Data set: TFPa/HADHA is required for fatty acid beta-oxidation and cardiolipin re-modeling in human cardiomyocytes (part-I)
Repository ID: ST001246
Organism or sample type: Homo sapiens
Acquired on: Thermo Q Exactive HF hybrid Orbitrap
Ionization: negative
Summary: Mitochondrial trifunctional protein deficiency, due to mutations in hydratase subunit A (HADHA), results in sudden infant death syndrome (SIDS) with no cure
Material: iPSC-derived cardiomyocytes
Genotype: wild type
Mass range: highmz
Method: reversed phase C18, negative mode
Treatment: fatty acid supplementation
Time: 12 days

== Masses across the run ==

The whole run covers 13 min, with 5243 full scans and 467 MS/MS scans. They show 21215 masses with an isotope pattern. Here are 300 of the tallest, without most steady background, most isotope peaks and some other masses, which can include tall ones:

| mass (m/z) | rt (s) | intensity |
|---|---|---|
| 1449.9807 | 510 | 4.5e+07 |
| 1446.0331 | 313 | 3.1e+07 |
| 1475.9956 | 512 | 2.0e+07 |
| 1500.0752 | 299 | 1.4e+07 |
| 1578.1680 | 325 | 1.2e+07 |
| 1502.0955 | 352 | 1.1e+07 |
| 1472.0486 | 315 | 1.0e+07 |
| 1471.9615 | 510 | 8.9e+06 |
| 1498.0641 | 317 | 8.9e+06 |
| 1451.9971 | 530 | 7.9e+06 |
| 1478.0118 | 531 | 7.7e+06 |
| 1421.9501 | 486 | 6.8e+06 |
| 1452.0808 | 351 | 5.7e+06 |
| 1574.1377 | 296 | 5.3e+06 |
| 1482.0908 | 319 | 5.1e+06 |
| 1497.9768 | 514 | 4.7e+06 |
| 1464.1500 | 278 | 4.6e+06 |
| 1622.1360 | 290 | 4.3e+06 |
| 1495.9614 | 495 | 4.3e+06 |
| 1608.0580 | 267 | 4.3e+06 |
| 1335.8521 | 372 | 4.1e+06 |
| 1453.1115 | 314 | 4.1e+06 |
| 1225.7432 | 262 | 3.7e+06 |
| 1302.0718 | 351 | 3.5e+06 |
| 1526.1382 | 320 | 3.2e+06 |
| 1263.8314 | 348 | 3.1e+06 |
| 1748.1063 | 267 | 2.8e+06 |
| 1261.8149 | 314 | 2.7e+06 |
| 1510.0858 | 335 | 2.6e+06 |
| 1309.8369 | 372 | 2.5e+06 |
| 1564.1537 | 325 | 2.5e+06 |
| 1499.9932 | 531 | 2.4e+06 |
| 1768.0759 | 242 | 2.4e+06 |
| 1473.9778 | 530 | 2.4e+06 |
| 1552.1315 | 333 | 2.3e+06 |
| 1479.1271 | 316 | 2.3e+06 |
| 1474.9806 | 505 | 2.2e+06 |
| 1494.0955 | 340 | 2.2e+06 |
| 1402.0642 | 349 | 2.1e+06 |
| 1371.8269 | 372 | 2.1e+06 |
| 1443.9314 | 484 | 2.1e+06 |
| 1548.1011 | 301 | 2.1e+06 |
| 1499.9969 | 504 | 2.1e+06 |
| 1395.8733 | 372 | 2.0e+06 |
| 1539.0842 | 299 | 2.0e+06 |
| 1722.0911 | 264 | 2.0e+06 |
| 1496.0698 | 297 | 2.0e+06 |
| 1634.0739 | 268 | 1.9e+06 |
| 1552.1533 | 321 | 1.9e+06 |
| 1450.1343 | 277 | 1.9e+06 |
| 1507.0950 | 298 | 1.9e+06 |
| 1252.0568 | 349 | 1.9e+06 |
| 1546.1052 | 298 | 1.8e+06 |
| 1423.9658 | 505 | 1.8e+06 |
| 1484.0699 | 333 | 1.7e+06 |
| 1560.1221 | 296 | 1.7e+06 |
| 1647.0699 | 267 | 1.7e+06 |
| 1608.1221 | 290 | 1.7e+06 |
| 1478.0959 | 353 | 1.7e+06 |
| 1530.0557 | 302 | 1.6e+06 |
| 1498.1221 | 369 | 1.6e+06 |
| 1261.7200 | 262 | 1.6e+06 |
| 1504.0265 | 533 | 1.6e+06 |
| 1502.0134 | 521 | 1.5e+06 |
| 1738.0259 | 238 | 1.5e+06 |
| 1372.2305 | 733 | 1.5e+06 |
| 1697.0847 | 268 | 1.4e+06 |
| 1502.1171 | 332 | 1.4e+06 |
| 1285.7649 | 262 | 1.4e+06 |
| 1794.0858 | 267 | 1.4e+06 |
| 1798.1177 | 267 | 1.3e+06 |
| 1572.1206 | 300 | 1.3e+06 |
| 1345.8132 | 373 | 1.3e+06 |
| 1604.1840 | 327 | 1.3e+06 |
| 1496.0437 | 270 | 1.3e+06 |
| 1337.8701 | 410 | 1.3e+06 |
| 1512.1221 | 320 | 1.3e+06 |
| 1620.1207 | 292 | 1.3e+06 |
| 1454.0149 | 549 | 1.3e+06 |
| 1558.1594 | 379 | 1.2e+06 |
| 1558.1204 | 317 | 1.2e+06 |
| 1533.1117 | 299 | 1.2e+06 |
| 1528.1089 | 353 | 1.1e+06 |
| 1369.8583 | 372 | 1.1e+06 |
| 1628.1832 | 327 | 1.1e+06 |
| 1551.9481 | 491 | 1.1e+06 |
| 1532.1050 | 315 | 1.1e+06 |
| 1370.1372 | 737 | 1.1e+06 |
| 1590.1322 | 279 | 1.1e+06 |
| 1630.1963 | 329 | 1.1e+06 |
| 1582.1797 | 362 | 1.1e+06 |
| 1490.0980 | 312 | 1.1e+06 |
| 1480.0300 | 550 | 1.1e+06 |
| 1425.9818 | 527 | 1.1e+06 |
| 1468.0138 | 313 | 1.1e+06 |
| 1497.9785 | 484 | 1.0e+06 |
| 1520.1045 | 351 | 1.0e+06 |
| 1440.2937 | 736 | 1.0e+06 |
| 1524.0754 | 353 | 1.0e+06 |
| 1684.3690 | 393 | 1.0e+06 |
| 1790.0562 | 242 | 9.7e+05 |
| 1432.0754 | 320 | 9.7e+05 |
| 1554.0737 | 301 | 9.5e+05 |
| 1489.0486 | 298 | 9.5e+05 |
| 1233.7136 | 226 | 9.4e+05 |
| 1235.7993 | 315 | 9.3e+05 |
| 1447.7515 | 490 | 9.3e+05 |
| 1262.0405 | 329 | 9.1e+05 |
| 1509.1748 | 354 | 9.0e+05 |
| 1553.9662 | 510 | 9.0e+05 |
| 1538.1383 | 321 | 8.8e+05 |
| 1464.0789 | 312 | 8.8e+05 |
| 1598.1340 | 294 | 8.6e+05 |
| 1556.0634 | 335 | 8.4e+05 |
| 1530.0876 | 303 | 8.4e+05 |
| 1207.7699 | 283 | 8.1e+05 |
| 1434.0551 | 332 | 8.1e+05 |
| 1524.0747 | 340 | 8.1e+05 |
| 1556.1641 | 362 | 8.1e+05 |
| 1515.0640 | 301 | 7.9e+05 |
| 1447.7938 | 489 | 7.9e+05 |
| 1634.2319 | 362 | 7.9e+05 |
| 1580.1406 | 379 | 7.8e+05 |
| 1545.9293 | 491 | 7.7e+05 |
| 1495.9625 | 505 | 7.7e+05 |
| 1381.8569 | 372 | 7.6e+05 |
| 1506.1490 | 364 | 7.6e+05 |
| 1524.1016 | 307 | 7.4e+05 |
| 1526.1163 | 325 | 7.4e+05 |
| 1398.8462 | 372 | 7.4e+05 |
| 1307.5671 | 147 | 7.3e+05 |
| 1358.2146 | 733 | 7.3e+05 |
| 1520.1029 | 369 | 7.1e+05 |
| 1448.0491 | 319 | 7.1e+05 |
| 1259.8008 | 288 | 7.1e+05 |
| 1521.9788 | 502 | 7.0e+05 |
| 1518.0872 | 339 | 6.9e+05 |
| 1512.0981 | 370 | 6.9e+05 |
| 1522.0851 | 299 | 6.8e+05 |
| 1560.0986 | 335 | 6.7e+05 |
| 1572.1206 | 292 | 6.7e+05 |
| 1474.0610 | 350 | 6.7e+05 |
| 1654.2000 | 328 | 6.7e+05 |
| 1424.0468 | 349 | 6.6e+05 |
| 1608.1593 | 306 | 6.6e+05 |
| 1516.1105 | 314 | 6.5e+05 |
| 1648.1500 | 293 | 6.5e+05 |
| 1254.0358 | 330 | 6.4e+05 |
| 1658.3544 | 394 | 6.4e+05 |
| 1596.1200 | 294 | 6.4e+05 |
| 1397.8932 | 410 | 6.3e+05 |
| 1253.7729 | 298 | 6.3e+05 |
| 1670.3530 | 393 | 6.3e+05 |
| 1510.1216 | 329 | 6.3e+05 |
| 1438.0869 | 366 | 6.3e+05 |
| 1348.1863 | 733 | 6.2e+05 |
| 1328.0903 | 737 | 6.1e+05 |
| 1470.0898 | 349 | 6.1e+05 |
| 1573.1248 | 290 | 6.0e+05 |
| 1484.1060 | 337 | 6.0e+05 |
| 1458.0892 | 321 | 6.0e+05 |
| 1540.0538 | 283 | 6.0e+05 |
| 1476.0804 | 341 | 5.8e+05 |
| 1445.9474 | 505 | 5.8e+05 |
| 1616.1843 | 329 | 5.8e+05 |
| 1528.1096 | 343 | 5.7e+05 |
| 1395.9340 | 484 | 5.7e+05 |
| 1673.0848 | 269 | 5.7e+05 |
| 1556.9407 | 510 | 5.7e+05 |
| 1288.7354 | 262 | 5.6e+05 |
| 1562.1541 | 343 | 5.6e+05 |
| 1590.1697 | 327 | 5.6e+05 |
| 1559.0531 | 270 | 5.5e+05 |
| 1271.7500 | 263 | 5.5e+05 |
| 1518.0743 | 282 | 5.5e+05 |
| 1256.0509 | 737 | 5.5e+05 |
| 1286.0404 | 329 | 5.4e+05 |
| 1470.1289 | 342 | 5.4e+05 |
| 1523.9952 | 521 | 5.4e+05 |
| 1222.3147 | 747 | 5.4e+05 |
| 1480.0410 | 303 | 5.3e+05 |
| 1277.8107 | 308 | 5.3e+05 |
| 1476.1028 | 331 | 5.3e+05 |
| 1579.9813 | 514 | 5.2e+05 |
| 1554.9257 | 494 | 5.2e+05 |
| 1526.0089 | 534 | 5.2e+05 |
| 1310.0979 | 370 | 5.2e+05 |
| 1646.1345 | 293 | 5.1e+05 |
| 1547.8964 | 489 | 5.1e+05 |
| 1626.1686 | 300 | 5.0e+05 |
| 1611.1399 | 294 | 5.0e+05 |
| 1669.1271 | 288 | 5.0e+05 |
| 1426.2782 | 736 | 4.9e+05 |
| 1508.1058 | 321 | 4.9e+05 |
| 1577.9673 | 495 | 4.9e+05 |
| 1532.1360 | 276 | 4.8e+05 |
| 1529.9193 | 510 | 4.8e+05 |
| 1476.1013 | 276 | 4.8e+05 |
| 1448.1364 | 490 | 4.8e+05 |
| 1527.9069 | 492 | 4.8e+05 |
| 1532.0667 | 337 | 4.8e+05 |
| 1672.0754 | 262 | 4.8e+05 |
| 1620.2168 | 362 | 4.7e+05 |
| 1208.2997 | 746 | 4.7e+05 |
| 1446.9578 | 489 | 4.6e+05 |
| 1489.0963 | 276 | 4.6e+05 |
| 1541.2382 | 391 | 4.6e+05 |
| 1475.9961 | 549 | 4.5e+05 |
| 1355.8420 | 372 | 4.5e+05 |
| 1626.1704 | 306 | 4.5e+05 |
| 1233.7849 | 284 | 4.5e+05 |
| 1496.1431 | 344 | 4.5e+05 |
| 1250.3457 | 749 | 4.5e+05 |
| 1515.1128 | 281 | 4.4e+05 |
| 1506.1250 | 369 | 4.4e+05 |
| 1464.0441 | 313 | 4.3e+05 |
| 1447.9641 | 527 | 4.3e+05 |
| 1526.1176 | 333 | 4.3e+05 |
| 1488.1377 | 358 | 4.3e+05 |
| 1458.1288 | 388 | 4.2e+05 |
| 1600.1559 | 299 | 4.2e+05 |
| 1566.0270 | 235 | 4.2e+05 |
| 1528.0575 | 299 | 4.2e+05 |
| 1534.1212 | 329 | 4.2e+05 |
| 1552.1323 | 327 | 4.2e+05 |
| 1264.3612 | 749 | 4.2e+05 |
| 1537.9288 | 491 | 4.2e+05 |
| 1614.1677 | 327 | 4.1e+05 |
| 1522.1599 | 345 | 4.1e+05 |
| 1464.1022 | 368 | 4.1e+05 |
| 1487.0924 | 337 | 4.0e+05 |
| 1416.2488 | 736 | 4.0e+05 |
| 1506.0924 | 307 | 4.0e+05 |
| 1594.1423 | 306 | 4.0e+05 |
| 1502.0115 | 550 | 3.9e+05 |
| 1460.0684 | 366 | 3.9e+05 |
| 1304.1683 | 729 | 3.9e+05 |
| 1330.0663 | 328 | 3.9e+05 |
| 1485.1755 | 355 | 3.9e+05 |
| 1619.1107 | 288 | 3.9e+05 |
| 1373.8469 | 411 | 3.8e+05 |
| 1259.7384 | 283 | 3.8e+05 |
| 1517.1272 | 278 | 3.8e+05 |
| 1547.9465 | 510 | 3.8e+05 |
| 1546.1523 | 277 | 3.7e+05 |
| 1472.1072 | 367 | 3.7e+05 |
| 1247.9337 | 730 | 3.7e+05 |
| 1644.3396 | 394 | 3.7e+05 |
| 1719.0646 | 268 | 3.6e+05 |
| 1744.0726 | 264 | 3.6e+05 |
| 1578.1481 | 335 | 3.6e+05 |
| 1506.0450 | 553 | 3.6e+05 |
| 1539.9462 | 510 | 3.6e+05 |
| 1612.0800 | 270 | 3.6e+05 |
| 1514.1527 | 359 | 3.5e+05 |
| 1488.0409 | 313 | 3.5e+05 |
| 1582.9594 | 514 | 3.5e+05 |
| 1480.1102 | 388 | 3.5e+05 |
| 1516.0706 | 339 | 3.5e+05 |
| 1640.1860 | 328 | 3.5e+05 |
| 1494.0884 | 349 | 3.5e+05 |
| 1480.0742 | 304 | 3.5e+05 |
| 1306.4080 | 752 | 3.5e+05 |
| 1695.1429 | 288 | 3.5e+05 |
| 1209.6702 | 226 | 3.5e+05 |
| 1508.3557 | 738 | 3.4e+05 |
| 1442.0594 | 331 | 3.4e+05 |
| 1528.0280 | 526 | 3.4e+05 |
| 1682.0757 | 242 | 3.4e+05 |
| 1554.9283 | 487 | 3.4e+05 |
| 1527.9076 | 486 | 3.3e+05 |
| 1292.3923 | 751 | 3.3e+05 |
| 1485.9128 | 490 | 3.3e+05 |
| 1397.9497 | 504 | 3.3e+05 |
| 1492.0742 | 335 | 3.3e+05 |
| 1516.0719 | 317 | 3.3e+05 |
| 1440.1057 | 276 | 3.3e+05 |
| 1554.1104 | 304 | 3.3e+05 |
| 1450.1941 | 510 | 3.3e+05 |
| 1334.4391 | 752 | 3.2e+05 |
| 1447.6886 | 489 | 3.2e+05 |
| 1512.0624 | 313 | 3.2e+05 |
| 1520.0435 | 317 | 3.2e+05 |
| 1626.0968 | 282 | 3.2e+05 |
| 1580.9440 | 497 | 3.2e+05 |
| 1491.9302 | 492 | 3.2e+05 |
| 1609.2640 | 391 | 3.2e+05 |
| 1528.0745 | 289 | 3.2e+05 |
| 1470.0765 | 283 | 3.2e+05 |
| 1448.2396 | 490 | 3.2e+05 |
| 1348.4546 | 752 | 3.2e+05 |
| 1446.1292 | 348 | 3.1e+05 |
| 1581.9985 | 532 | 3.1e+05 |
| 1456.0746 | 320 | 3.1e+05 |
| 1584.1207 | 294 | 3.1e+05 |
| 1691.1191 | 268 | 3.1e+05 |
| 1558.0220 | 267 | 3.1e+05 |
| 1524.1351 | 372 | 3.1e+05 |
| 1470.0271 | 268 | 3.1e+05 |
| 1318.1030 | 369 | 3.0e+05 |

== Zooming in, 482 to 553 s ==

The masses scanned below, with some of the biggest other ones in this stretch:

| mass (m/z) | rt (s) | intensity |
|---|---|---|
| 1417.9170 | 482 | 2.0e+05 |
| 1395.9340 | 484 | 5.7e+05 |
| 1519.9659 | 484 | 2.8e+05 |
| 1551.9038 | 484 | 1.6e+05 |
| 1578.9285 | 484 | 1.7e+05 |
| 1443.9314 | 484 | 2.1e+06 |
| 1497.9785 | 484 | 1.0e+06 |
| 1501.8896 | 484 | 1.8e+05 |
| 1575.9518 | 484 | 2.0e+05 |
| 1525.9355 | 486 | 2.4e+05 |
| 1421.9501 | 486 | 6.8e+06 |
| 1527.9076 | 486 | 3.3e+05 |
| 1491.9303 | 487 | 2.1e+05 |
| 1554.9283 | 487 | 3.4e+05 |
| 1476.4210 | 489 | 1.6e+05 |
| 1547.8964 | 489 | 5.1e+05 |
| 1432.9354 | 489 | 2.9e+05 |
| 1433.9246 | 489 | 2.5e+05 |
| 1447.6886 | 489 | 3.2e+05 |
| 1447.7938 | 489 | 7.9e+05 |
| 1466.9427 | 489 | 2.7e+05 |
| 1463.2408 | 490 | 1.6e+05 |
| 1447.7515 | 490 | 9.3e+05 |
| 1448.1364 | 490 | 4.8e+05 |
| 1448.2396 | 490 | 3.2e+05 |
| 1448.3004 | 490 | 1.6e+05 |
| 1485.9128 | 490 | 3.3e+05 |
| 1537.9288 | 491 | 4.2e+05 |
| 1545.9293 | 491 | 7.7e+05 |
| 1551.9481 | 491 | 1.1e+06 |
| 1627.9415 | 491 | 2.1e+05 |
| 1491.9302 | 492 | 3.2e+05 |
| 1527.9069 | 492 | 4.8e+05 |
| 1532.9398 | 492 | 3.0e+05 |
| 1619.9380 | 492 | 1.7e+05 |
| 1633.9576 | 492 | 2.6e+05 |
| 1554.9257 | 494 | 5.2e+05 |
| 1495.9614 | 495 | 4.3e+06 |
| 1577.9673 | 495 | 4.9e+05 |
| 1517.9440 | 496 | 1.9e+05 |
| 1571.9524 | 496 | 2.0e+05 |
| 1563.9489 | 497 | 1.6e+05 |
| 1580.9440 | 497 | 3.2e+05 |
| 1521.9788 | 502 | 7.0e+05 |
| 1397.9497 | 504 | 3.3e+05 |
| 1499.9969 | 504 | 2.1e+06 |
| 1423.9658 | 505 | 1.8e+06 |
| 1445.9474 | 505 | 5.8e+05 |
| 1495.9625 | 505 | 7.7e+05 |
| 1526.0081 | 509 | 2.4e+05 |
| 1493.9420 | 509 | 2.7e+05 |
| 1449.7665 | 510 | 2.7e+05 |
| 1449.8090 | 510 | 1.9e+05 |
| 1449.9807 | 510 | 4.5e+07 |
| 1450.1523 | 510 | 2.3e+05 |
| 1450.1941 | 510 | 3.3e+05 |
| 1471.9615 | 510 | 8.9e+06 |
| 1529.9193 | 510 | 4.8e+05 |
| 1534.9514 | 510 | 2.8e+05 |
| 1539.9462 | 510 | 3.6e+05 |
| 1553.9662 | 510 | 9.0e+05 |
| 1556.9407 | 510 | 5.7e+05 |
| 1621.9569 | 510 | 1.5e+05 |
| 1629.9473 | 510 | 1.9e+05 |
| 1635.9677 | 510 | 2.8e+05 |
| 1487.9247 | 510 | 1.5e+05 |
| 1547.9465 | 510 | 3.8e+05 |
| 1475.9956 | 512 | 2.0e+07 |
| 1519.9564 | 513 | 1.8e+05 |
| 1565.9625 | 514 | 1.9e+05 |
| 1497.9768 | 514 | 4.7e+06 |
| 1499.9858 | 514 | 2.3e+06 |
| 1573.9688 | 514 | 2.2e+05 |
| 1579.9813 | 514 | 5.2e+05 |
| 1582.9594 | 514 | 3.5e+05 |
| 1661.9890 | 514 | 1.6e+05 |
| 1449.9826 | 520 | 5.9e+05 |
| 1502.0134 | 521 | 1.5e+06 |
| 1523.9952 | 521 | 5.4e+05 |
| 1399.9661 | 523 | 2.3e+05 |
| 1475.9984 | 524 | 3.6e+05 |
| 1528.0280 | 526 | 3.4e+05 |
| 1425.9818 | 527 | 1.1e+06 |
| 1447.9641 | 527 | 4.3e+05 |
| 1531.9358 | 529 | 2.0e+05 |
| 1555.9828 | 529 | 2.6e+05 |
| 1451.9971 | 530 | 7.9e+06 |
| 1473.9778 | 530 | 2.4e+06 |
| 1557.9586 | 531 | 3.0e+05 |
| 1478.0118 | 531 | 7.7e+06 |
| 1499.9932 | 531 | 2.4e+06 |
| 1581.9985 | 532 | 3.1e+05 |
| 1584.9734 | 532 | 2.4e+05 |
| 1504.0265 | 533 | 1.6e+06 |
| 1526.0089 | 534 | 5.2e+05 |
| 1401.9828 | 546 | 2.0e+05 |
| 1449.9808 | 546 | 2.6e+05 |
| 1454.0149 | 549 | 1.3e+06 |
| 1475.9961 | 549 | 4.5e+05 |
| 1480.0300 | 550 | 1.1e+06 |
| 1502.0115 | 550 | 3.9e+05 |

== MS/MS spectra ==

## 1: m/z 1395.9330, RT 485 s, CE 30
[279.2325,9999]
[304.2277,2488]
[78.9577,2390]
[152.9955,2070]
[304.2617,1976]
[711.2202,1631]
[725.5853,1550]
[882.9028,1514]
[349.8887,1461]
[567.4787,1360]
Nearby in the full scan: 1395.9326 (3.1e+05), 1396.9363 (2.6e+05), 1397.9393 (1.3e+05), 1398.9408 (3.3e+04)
Tentative composition C77H137O17P2-. (p = 0.68).
Assigned peaks: 152.9955 = C3H6O5P- | 279.2325 = C18H31O2-

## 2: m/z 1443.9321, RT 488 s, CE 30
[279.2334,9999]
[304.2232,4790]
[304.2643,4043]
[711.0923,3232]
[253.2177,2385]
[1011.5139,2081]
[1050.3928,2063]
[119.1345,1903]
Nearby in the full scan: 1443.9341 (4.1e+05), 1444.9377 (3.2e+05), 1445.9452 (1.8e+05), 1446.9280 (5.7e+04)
Tentative composition C79H138NaO17P2-. This ion alone may not settle the call.

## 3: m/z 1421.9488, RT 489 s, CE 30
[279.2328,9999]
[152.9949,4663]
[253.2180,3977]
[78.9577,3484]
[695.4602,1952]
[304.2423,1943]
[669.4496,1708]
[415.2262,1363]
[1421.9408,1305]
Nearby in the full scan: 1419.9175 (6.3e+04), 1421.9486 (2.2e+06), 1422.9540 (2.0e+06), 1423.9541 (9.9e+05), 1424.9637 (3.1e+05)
Tentative composition C79H139O17P2-. A better scan would help confirm this. (p = 0.69).
Assigned peaks: 152.9949 = C3H6O5P- | 253.2180 = C16H29O2- | 279.2328 = C18H31O2- | 1421.9408 = C79H139O17P2- (precursor)

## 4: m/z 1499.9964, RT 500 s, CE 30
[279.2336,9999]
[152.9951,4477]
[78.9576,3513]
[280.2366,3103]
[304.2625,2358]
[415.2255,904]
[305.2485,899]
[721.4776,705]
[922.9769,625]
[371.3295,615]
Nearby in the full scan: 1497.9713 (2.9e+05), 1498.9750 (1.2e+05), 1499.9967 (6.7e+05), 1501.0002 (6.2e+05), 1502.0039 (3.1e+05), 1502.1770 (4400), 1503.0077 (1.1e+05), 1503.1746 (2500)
A weak lead: CL 76:10, C85H146O17P2, [M-H]-. A better scan would help confirm this. (p = 0.69).
Assigned peaks: 152.9951 = C3H6O5P- | 279.2336 = C18H31O2- | 305.2485 = C20H33O2- | 415.2255 = C21H36O6P-

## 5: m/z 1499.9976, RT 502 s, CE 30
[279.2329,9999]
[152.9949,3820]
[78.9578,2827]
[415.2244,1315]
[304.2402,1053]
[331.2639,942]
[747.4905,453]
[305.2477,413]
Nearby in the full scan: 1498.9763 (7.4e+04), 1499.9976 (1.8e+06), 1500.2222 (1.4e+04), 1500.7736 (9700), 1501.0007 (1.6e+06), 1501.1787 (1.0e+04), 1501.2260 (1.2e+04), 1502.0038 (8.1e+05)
A weak lead: CL 76:10, C85H146O17P2, [M-H]-. A better scan would help confirm this. (p = 0.69).
Assigned peaks: 152.9949 = C3H6O5P- | 279.2329 = C18H31O2- | 304.2402 = C20H32O2-• | 305.2477 = C20H33O2- | 331.2639 = C22H35O2- | 415.2244 = C21H36O6P-

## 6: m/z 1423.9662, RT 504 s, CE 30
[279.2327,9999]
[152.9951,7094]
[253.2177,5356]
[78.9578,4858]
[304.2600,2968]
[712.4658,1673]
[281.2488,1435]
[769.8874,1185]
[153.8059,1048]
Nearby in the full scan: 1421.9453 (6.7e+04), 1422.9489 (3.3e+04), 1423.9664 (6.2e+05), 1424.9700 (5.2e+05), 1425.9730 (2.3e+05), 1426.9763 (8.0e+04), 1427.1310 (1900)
Likely formula C79H142O17P2 ([M-H]-, ion C79H141O17P2-). (p = 0.79). Class: Glycerophospholipids.
Assigned peaks: 152.9951 = C3H6O5P- | 253.2177 = C16H29O2- | 279.2327 = C18H31O2- | 281.2488 = C18H33O2-

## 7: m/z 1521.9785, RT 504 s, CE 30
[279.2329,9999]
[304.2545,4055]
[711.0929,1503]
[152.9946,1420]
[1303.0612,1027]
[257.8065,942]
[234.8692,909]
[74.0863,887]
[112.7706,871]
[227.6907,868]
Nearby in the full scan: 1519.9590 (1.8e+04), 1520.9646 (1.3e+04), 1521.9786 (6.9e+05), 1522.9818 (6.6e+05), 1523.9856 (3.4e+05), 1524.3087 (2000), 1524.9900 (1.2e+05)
Appears at about the same time as scan 4, and the two masses fit one molecule, C85H146O17P2, as [M-H]- there and [M+Na-2H]- here. A weak lead: CL 76:10, C85H146O17P2, [M+Na-2H]-. This ion alone may not settle the call. (p = 0.68).
Assigned peaks: 279.2329 = C18H31O2-

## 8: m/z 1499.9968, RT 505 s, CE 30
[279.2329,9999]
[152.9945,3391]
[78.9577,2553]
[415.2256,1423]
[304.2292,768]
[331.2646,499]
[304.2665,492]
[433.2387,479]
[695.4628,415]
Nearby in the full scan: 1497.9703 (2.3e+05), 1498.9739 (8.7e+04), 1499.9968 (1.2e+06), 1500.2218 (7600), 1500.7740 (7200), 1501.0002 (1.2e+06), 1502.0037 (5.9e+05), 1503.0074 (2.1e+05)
A weak lead: CL 76:10, C85H146O17P2, [M-H]-. A better scan would help confirm this. (p = 0.69).
Assigned peaks: 279.2329 = C18H31O2- | 331.2646 = C22H35O2- | 415.2256 = C21H36O6P- | 433.2387 = C28H33O4-

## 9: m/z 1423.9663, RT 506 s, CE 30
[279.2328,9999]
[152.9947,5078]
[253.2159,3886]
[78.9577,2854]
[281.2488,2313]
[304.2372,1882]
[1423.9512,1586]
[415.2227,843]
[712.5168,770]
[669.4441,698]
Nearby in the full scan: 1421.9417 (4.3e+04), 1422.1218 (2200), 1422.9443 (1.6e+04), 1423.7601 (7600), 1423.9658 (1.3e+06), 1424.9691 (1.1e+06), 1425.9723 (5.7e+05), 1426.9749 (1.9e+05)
Tentative composition C79H141O17P2-. A better scan would help confirm this.

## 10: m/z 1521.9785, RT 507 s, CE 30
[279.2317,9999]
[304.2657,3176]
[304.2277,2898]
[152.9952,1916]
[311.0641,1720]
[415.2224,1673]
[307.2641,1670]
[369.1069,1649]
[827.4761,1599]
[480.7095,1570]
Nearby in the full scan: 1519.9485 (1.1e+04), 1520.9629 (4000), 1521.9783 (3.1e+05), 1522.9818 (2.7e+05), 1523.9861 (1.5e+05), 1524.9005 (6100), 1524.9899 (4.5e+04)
Comes out with scan 4, and the two masses fit one molecule, C85H146O17P2, as [M-H]- there and [M+Na-2H]- here. That would make the ion C85H144NaO17P2-.

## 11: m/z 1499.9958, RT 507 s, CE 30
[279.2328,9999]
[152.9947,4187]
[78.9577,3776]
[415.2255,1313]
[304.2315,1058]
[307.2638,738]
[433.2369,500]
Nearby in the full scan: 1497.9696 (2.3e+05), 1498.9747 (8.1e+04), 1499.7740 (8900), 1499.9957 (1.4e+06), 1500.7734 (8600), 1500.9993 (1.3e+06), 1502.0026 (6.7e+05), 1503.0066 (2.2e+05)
Tentative composition C85H145O17P2-. A better scan would help confirm this. (p = 0.73).
Assigned peaks: 279.2328 = C18H31O2- | 307.2638 = C20H35O2- | 415.2255 = C21H36O6P-

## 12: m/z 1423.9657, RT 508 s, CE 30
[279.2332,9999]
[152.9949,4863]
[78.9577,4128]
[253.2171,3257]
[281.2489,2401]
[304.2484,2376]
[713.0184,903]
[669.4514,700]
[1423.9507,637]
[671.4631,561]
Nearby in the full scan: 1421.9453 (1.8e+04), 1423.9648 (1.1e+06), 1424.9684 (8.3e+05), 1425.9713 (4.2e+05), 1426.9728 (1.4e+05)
Likely formula C79H142O17P2 ([M-H]-, ion C79H141O17P2-). (p = 0.81). Class: Glycerophospholipids.
Assigned peaks: 152.9949 = C3H6O5P- | 253.2171 = C16H29O2- | 279.2332 = C18H31O2- | 281.2489 = C18H33O2- | 1423.9507 = C79H141O17P2- (precursor)

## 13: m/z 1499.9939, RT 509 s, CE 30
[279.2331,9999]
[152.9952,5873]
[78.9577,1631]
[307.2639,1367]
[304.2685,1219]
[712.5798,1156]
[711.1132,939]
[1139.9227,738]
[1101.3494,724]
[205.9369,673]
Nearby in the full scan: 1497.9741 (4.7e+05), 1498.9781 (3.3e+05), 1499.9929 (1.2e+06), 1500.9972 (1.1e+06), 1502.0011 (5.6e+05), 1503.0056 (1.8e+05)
Tentative composition C85H145O17P2-. A better scan would help confirm this. (p = 0.73).
Assigned peaks: 152.9952 = C3H6O5P- | 279.2331 = C18H31O2- | 307.2639 = C20H35O2-

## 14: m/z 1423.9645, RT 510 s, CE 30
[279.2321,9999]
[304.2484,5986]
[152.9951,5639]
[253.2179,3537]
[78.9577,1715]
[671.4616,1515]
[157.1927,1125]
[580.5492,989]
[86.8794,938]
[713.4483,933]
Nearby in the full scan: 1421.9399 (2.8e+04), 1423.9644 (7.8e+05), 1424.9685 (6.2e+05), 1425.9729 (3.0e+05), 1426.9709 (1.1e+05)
Likely formula C79H142O17P2 ([M-H]-, ion C79H141O17P2-). (p = 0.76).
Assigned peaks: 152.9951 = C3H6O5P- | 253.2179 = C16H29O2- | 279.2321 = C18H31O2-

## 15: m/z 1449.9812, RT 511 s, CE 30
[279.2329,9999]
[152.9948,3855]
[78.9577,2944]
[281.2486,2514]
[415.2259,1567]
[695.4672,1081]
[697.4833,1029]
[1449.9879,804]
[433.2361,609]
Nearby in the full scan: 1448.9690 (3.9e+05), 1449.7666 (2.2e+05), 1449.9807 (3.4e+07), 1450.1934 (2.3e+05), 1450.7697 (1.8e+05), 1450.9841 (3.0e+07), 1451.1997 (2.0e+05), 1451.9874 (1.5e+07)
Tentative composition C81H143O17P2-. A better scan would help confirm this. (p = 0.70).
Assigned peaks: 152.9948 = C3H6O5P- | 279.2329 = C18H31O2- | 281.2486 = C18H33O2- | 433.2361 = C21H38O7P- | 1449.9879 = C81H143O17P2- (precursor)

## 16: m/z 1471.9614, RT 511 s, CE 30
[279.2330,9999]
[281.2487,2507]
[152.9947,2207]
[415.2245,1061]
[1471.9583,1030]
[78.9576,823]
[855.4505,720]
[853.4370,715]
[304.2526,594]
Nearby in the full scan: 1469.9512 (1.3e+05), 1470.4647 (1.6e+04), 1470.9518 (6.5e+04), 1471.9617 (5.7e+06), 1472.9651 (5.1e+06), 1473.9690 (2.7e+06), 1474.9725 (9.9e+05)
Tentative composition C81H142NaO17P2-. This ion alone may not settle the call. (p = 0.70).
Assigned peaks: 279.2330 = C18H31O2- | 281.2487 = C18H33O2- | 1471.9583 = C81H142NaO17P2- (precursor)

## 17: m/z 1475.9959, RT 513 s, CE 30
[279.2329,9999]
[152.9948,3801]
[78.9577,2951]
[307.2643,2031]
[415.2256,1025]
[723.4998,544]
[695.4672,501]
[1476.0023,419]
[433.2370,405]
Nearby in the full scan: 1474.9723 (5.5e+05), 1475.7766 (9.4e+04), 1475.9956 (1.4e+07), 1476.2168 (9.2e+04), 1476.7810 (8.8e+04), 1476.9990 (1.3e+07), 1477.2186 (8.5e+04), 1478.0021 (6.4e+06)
Tentative composition C83H145O17P2-. A better scan would help confirm this. (p = 0.78).
Assigned peaks: 152.9948 = C3H6O5P- | 279.2329 = C18H31O2- | 307.2643 = C20H35O2- | 415.2256 = C21H36O6P- | 1476.0023 = C83H145O17P2- (precursor)

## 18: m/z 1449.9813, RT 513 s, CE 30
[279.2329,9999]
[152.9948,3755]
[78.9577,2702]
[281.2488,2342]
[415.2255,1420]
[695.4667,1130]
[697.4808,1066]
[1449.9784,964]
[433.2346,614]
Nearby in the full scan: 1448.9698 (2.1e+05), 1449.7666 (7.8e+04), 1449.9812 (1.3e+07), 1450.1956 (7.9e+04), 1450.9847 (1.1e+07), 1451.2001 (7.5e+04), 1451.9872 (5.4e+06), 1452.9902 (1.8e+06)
Tentative composition C81H143O17P2-. A better scan would help confirm this. (p = 0.70).
Assigned peaks: 279.2329 = C18H31O2- | 281.2488 = C18H33O2- | 415.2255 = C21H36O6P- | 433.2346 = C21H38O7P- | 1449.9784 = C81H143O17P2- (precursor)

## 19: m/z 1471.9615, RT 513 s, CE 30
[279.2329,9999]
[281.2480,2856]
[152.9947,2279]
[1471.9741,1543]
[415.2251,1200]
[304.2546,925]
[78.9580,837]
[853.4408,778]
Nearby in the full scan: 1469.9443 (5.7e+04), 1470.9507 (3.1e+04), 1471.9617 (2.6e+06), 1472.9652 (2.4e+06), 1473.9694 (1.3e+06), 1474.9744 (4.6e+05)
Tentative composition C81H142NaO17P2-. This ion alone may not settle the call. (p = 0.70).
Assigned peaks: 279.2329 = C18H31O2- | 281.2480 = C18H33O2- | 1471.9741 = C81H142NaO17P2- (precursor)

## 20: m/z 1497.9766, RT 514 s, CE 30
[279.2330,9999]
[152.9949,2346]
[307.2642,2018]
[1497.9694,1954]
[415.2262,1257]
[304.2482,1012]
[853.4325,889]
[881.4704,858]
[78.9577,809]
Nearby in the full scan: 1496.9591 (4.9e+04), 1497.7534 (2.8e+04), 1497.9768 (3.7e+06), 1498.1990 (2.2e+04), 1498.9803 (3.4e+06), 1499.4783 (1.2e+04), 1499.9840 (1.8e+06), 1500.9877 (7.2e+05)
Tentative composition C83H144NaO17P2-. This ion alone may not settle the call. (p = 0.78).
Assigned peaks: 279.2330 = C18H31O2- | 307.2642 = C20H35O2- | 1497.9694 = C83H144NaO17P2- (precursor)

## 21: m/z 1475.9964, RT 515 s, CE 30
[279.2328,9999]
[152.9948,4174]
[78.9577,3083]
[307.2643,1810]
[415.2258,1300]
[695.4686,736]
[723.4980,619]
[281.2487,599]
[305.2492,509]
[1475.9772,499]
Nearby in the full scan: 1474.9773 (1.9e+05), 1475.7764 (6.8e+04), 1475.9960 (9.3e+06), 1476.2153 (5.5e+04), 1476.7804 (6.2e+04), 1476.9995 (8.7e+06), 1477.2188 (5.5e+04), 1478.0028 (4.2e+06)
A weak lead: CL 74:8, C83H146O17P2, [M-H]-. A better scan would help confirm this. (p = 0.69).
Assigned peaks: 152.9948 = C3H6O5P- | 279.2328 = C18H31O2- | 281.2487 = C18H33O2- | 305.2492 = C20H33O2- | 307.2643 = C20H35O2-

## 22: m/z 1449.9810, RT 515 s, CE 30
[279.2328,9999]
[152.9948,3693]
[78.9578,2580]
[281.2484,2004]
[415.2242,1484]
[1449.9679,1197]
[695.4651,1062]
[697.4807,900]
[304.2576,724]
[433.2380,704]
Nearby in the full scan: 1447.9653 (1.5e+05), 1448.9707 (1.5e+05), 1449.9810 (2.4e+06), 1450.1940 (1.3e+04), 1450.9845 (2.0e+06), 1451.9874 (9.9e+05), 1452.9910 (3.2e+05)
Tentative composition C81H143O17P2-. A better scan would help confirm this. (p = 0.70).
Assigned peaks: 279.2328 = C18H31O2- | 281.2484 = C18H33O2- | 415.2242 = C21H36O6P- | 1449.9679 = C81H143O17P2- (precursor)

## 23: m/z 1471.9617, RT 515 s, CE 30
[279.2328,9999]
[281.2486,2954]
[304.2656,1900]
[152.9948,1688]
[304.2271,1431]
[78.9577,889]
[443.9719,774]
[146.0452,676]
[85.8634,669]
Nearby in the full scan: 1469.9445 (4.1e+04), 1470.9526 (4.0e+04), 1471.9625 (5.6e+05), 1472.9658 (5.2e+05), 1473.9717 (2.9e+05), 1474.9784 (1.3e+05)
Tentative composition C81H142NaO17P2-. This ion alone may not settle the call. (p = 0.70).
Assigned peaks: 279.2328 = C18H31O2- | 281.2486 = C18H33O2-

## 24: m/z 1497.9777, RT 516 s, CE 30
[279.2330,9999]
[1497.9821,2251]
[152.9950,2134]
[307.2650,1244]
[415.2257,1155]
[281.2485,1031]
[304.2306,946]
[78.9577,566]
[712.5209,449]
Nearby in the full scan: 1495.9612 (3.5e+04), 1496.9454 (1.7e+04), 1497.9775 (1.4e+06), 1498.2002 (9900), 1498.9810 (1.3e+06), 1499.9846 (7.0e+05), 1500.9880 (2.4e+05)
Tentative composition C83H144NaO17P2-. This ion alone may not settle the call. (p = 0.75).
Assigned peaks: 279.2330 = C18H31O2- | 281.2485 = C18H33O2- | 307.2650 = C20H35O2- | 1497.9821 = C83H144NaO17P2- (precursor)

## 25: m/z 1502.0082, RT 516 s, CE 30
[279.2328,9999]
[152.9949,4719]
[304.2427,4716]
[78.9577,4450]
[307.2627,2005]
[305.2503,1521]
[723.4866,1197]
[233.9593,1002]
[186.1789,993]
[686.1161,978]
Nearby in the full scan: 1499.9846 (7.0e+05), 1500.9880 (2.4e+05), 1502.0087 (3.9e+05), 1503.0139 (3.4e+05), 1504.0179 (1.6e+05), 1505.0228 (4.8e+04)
A weak lead: CL 76:10, C85H146O17P2, [M-H]-. The selected precursor is its M+2 isotope peak. (p = 0.50)

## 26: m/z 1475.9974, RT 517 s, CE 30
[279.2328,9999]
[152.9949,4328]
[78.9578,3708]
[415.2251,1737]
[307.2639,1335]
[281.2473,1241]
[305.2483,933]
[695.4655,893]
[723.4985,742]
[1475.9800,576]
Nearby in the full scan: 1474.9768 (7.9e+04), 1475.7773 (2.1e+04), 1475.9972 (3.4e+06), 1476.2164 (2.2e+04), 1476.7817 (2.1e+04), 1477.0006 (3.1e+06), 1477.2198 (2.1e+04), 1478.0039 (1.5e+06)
A weak lead: CL 74:8, C83H146O17P2, [M-H]-. A better scan would help confirm this. (p = 0.69).
Assigned peaks: 152.9949 = C3H6O5P- | 279.2328 = C18H31O2- | 281.2473 = C18H33O2- | 305.2483 = C20H33O2- | 307.2639 = C20H35O2- | 415.2251 = C21H36O6P- | 1475.9800 = C83H145O17P2- (precursor)

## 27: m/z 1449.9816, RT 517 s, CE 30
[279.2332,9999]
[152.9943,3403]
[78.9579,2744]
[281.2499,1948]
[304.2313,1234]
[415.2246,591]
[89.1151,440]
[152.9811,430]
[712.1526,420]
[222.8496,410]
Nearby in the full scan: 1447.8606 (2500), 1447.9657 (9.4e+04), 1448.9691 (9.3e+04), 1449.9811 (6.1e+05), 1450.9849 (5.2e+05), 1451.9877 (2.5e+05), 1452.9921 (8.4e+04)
Tentative composition C81H143O17P2-. A better scan would help confirm this. (p = 0.70).
Assigned peaks: 279.2332 = C18H31O2- | 281.2499 = C18H33O2- | 415.2246 = C21H36O6P-

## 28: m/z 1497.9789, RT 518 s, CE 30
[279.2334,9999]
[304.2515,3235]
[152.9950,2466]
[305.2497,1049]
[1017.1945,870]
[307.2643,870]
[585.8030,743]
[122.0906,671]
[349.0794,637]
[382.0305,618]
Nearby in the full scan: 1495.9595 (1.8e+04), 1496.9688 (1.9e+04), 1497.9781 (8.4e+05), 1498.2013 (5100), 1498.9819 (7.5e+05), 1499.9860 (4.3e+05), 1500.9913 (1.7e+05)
Tentative composition C83H144NaO17P2-. This ion alone may not settle the call. (p = 0.78).
Assigned peaks: 279.2334 = C18H31O2- | 305.2497 = C20H33O2- | 307.2643 = C20H35O2-

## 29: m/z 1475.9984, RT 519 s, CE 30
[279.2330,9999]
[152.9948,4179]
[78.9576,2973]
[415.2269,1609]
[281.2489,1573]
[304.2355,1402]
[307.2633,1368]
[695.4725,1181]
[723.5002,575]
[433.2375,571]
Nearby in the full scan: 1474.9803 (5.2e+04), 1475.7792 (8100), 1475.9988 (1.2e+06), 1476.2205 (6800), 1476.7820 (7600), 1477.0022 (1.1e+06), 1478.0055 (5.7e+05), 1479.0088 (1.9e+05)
A weak lead: CL 74:8, C83H146O17P2, [M-H]-. A better scan would help confirm this. (p = 0.69).
Assigned peaks: 152.9948 = C3H6O5P- | 279.2330 = C18H31O2- | 281.2489 = C18H33O2- | 307.2633 = C20H35O2-

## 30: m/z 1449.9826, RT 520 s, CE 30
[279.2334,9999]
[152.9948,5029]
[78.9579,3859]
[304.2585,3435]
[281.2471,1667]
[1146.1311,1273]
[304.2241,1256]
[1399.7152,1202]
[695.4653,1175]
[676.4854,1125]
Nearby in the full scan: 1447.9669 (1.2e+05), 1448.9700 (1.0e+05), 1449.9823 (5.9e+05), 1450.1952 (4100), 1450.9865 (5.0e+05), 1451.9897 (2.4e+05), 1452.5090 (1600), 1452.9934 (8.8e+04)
Tentative composition C81H143O17P2-. A better scan would help confirm this. (p = 0.70).
Assigned peaks: 152.9948 = C3H6O5P- | 279.2334 = C18H31O2-

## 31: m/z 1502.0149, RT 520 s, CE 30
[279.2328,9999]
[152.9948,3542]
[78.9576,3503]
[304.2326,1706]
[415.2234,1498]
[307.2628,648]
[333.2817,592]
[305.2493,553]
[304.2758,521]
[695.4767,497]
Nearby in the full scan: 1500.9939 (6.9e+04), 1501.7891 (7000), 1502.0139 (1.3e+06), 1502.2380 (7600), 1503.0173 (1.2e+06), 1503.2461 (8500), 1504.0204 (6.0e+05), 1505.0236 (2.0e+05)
Tentative composition C85H147O17P2-. (p = 0.55).
Assigned peaks: 152.9948 = C3H6O5P- | 279.2328 = C18H31O2- | 305.2493 = C20H33O2- | 307.2628 = C20H35O2- | 415.2234 = C21H36O6P-

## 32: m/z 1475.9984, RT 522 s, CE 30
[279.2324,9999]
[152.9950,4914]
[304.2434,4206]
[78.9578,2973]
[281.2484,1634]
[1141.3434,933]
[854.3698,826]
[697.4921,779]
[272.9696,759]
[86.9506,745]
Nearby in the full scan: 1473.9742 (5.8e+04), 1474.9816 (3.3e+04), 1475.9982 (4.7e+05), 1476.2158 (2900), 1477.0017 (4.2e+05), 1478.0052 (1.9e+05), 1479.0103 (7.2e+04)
A weak lead: CL 74:8, C83H146O17P2, [M-H]-. A better scan would help confirm this. (p = 0.69).
Assigned peaks: 152.9950 = C3H6O5P- | 279.2324 = C18H31O2- | 281.2484 = C18H33O2-

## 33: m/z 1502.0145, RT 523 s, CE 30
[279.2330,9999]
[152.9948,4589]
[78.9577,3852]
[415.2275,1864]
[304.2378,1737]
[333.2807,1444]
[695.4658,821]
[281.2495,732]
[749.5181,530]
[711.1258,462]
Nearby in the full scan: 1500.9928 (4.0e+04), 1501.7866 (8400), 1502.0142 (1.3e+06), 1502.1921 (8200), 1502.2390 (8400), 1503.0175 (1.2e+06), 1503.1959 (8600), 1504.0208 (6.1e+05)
Tentative composition C85H147O17P2-. (p = 0.55).
Assigned peaks: 279.2330 = C18H31O2- | 281.2495 = C18H33O2- | 333.2807 = C22H37O2- | 415.2275 = C28H31O3-

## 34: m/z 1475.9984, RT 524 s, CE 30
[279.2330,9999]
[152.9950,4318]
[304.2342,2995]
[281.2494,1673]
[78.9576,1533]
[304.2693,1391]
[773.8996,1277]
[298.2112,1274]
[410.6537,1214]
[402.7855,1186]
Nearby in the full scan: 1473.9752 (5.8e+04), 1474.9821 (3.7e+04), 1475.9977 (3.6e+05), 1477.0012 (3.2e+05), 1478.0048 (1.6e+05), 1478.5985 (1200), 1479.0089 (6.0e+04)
Tentative composition C83H145O17P2-. (p = 0.55).
Assigned peaks: 152.9950 = C3H6O5P- | 279.2330 = C18H31O2- | 281.2494 = C18H33O2-

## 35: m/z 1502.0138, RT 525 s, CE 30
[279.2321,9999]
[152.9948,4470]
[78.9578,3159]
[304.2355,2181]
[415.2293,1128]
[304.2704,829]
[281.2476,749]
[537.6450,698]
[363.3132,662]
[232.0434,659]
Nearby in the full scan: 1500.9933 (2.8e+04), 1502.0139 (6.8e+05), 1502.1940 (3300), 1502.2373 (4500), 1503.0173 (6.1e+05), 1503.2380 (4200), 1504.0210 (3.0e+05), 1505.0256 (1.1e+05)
Tentative composition C85H147O17P2-. (p = 0.55).
Assigned peaks: 279.2321 = C18H31O2- | 281.2476 = C18H33O2- | 363.3132 = C20H43O5- | 415.2293 = C28H31O3-

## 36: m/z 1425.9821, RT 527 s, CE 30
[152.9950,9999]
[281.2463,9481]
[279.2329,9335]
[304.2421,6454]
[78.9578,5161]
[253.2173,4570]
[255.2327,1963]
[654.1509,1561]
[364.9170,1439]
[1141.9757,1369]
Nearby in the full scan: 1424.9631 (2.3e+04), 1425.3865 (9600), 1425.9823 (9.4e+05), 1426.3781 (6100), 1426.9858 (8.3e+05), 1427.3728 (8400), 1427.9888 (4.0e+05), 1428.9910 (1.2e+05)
Tentative composition C79H143O17P2-. A better scan would help confirm this. (p = 0.73).
Assigned peaks: 152.9950 = C3H6O5P- | 253.2173 = C16H29O2- | 255.2327 = C16H31O2- | 279.2329 = C18H31O2- | 304.2421 = C20H32O2-•

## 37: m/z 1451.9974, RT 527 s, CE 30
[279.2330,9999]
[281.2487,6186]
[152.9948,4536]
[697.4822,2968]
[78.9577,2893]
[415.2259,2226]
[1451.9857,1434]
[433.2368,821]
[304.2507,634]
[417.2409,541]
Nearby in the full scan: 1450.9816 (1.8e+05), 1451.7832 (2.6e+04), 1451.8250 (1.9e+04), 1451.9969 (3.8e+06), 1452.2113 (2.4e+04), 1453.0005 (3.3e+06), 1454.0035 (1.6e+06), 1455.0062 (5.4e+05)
Tentative composition C81H145O17P2-. (p = 0.66).
Assigned peaks: 152.9948 = C3H6O5P- | 279.2330 = C18H31O2- | 281.2487 = C18H33O2- | 417.2409 = C21H38O6P- | 1451.9857 = C81H145O17P2- (precursor)

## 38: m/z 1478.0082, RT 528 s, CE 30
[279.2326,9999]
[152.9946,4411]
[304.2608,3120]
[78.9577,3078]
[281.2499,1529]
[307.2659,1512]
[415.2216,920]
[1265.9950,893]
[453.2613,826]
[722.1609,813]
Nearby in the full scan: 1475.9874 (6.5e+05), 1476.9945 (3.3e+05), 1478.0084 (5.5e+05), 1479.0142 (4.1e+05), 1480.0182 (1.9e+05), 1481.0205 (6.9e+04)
A weak lead: CL 74:8, C83H146O17P2, [M-H]-. The selected precursor is its M+2 isotope peak. (p = 0.61)

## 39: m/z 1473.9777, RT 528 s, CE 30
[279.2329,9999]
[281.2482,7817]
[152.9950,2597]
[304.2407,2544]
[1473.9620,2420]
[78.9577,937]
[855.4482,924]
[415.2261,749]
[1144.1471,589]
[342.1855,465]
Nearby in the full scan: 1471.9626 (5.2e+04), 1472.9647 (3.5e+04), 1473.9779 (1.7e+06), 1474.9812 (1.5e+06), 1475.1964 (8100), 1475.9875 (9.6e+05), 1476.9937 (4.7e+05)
Tentative composition C83H143O17P2-. (p = 0.64).
Assigned peaks: 152.9950 = C3H6O5P- | 279.2329 = C18H31O2- | 281.2482 = C18H33O2- | 304.2407 = C20H32O2-•

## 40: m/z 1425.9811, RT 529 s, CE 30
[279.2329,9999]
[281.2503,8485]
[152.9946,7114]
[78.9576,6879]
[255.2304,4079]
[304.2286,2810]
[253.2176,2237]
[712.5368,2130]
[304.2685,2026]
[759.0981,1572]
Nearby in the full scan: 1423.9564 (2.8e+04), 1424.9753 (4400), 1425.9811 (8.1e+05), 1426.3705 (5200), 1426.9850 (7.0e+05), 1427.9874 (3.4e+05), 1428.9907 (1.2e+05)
Tentative composition C79H143O17P2-. A better scan would help confirm this.

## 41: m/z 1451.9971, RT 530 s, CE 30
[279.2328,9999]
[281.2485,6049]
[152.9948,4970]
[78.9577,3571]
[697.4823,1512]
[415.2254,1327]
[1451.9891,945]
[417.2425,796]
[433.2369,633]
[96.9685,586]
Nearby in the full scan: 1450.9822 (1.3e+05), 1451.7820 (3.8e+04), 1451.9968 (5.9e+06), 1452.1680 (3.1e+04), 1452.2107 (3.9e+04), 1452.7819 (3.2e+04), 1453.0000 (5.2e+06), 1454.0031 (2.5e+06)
Tentative composition C81H145O17P2-. (p = 0.66).
Assigned peaks: 152.9948 = C3H6O5P- | 279.2328 = C18H31O2- | 281.2485 = C18H33O2- | 415.2254 = C21H36O6P- | 1451.9891 = C81H145O17P2- (precursor)

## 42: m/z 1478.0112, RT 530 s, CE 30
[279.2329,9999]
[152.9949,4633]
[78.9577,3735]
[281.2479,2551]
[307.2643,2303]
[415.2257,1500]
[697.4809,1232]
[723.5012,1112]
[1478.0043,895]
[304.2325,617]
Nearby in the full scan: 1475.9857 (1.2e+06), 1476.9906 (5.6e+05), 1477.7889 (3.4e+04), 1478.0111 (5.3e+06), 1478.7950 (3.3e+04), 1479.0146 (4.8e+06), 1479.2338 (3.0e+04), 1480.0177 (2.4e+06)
A weak lead: CL 74:8, C83H146O17P2, [M-H]-. The selected precursor is its M+2 isotope peak. (p = 0.53)

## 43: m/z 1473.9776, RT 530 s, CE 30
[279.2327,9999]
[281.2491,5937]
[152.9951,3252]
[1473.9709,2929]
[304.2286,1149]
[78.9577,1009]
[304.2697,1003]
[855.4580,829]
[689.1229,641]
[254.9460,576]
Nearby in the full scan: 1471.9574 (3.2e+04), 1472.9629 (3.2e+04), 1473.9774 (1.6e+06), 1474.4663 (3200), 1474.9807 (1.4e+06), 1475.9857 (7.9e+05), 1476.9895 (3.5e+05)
Tentative composition C83H143O17P2-. (p = 0.64).
Assigned peaks: 152.9951 = C3H6O5P- | 254.9460 = C5H5O8P2- | 279.2327 = C18H31O2- | 281.2491 = C18H33O2- | 1473.9709 = C83H143O17P2- (precursor)

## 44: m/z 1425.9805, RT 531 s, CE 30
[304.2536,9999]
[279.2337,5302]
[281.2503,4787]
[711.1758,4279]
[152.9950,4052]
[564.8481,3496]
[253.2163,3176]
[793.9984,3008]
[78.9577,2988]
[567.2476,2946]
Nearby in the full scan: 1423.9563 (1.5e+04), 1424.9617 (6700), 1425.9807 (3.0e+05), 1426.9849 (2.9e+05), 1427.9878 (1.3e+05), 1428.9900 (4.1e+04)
A weak lead: CL 70:5, C79H144O17P2, [M-H]-. A better scan would help confirm this. (p = 0.69).
Assigned peaks: 152.9950 = C3H6O5P- | 253.2163 = C16H29O2- | 279.2337 = C18H31O2-

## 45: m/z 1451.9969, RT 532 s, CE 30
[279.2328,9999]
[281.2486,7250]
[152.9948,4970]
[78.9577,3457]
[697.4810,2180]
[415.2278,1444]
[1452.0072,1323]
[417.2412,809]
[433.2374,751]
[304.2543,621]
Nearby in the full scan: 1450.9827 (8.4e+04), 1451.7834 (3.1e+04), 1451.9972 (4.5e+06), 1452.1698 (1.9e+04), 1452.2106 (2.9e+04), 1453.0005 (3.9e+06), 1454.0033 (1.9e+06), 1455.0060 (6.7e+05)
Tentative composition C81H145O17P2-. (p = 0.66).
Assigned peaks: 152.9948 = C3H6O5P- | 279.2328 = C18H31O2- | 281.2486 = C18H33O2- | 415.2278 = C28H31O3- | 417.2412 = C21H38O6P- | 1452.0072 = C81H145O17P2- (precursor)

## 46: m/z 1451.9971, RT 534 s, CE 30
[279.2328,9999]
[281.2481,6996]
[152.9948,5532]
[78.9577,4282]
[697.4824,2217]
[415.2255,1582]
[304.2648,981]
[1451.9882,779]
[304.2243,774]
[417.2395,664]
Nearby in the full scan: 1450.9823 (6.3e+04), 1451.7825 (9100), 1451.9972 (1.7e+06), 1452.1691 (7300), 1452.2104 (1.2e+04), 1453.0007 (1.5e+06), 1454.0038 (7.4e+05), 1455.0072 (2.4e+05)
Tentative composition C81H145O17P2-. (p = 0.66).
Assigned peaks: 152.9948 = C3H6O5P- | 279.2328 = C18H31O2- | 281.2481 = C18H33O2- | 415.2255 = C21H36O6P- | 417.2395 = C21H38O6P- | 1451.9882 = C81H145O17P2- (precursor)

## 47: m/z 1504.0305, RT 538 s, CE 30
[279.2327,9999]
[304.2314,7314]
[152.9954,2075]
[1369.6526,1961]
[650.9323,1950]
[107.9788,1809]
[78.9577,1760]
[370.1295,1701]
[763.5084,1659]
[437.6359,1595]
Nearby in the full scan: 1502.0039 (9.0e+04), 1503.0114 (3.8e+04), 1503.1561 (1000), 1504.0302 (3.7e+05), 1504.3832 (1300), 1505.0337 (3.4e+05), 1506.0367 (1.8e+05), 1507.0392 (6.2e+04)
A weak lead: CL 76:8, C85H150O17P2, [M-H]-. (p = 0.55).
Assigned peaks: 152.9954 = C3H6O5P- | 279.2327 = C18H31O2-

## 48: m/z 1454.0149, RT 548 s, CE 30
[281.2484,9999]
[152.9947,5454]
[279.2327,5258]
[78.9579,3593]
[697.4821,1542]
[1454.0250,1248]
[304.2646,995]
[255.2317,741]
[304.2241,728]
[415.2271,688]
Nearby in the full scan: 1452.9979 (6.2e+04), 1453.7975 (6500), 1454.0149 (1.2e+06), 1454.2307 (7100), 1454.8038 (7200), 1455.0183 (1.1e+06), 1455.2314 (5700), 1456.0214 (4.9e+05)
Likely formula C81H148O17P2 ([M-H]-, ion C81H147O17P2-). (p = 0.72). Class: Glycerophospholipids. A better scan would help confirm this.
Assigned peaks: 255.2317 = C16H31O2- | 279.2327 = C18H31O2- | 281.2484 = C18H33O2- | 1454.0250 = C81H147O17P2- (precursor)

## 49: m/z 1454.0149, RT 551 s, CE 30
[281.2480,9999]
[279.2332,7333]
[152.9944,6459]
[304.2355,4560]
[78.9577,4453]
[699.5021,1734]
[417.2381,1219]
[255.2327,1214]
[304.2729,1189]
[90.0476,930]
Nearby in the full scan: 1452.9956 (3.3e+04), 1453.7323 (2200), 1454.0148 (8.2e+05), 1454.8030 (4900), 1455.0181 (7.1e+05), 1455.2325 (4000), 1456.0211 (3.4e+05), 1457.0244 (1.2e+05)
Likely formula C81H148O17P2 ([M-H]-, ion C81H147O17P2-).

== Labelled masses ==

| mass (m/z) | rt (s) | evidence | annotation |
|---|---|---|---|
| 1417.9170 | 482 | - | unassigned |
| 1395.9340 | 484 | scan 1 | tentatively C77H137O17P2- |
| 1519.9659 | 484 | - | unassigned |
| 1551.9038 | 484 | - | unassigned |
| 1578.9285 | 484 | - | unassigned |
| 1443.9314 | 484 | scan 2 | tentatively C79H138NaO17P2- |
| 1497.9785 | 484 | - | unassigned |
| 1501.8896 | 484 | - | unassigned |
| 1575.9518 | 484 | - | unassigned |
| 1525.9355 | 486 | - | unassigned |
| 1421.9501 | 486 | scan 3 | tentatively C79H139O17P2- |
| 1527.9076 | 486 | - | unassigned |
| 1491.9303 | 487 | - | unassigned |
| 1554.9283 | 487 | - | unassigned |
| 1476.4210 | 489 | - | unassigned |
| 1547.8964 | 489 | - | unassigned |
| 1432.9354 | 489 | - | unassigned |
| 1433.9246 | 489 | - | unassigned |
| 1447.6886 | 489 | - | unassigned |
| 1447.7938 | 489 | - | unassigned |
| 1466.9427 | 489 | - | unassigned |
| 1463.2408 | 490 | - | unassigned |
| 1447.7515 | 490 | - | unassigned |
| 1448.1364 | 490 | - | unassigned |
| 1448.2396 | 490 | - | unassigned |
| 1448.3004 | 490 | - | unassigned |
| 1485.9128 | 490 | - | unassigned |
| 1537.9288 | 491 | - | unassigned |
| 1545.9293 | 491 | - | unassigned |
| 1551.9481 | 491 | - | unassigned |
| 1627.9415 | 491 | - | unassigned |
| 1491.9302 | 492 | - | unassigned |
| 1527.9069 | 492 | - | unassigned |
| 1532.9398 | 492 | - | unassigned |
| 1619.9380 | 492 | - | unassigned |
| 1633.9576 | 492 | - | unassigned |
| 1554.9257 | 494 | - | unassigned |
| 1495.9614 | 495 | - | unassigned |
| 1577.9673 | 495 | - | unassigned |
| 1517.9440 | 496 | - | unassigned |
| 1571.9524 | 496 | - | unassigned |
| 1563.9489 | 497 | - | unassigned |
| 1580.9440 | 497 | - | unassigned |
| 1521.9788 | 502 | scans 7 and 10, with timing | probably [M+Na-2H]- of the molecule that gives 1499.9969 (tentatively CL 76:10) |
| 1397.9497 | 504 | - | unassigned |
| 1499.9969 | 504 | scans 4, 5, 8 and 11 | tentatively CL 76:10, C85H146O17P2 [M-H]- |
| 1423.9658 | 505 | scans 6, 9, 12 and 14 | probably C79H142O17P2 [M-H]- |
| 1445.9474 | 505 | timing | probably [M+Na-2H]- of the molecule that gives 1423.9658 (C79H142O17P2) |
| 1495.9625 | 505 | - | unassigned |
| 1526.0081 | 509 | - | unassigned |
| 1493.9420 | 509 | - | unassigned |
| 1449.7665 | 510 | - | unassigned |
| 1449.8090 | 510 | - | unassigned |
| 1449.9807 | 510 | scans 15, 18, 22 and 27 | tentatively C81H143O17P2- |
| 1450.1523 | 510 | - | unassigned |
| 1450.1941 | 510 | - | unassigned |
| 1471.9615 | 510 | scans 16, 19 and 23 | tentatively C81H142NaO17P2- |
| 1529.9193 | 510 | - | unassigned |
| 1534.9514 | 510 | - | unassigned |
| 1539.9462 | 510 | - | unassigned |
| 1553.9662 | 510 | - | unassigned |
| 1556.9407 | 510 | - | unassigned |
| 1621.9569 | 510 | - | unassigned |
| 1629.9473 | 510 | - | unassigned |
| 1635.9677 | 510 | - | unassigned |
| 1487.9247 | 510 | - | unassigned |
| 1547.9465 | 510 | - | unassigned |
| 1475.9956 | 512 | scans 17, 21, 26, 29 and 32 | tentatively CL 74:8, C83H146O17P2 [M-H]- |
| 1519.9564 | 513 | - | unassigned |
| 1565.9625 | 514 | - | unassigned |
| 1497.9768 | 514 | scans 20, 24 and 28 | tentatively C83H144NaO17P2- |
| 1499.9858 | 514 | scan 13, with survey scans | probably an isotope peak of 1497.9768, and not the ion that its scan alone suggests |
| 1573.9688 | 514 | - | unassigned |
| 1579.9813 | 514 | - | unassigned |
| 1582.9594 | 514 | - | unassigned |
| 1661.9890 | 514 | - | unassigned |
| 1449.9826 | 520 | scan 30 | tentatively C81H143O17P2- |
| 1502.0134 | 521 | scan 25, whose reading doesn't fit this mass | unassigned |
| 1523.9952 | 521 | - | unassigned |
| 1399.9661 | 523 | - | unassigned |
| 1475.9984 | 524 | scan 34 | tentatively C83H145O17P2- |
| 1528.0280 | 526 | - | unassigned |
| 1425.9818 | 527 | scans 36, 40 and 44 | tentatively CL 70:5, C79H144O17P2 [M-H]- |
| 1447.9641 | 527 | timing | probably [M+Na-2H]- of the molecule that gives 1425.9818 (tentatively CL 70:5) |
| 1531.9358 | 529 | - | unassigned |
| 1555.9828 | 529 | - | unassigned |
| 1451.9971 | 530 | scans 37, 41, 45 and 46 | tentatively C81H145O17P2- |
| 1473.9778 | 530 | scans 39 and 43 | tentatively C83H143O17P2- |
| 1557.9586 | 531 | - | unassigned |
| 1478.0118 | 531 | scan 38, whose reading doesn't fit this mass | unassigned |
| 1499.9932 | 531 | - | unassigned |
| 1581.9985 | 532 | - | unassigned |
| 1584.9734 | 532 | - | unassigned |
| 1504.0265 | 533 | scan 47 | tentatively CL 76:8, C85H150O17P2 [M-H]- |
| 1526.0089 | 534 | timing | probably [M+Na-2H]- of the molecule that gives 1504.0265 (tentatively CL 76:8) |
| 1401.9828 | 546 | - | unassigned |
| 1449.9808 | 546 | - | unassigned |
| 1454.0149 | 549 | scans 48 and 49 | probably C81H148O17P2 [M-H]- |
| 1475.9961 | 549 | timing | probably [M+Na-2H]- of the molecule that gives 1454.0149 (C81H148O17P2) |
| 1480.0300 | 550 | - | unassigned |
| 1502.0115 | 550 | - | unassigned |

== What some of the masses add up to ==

- At 504 s, 2 masses probably come from one molecule, tentatively CL 76:10 (C85H146O17P2): 1499.9969 [M-H]- and 1521.9788 [M+Na-2H]-.
- At 505 s, 2 masses probably come from one molecule, C79H142O17P2: 1423.9658 [M-H]- and 1445.9474 [M+Na-2H]-.
- At 527 s, 2 masses probably come from one molecule, tentatively CL 70:5 (C79H144O17P2): 1425.9818 [M-H]- and 1447.9641 [M+Na-2H]-.
- At 533 s, 2 masses probably come from one molecule, tentatively CL 76:8 (C85H150O17P2): 1504.0265 [M-H]- and 1526.0089 [M+Na-2H]-.
- At 549 s, 2 masses probably come from one molecule, C81H148O17P2: 1454.0149 [M-H]- and 1475.9961 [M+Na-2H]-.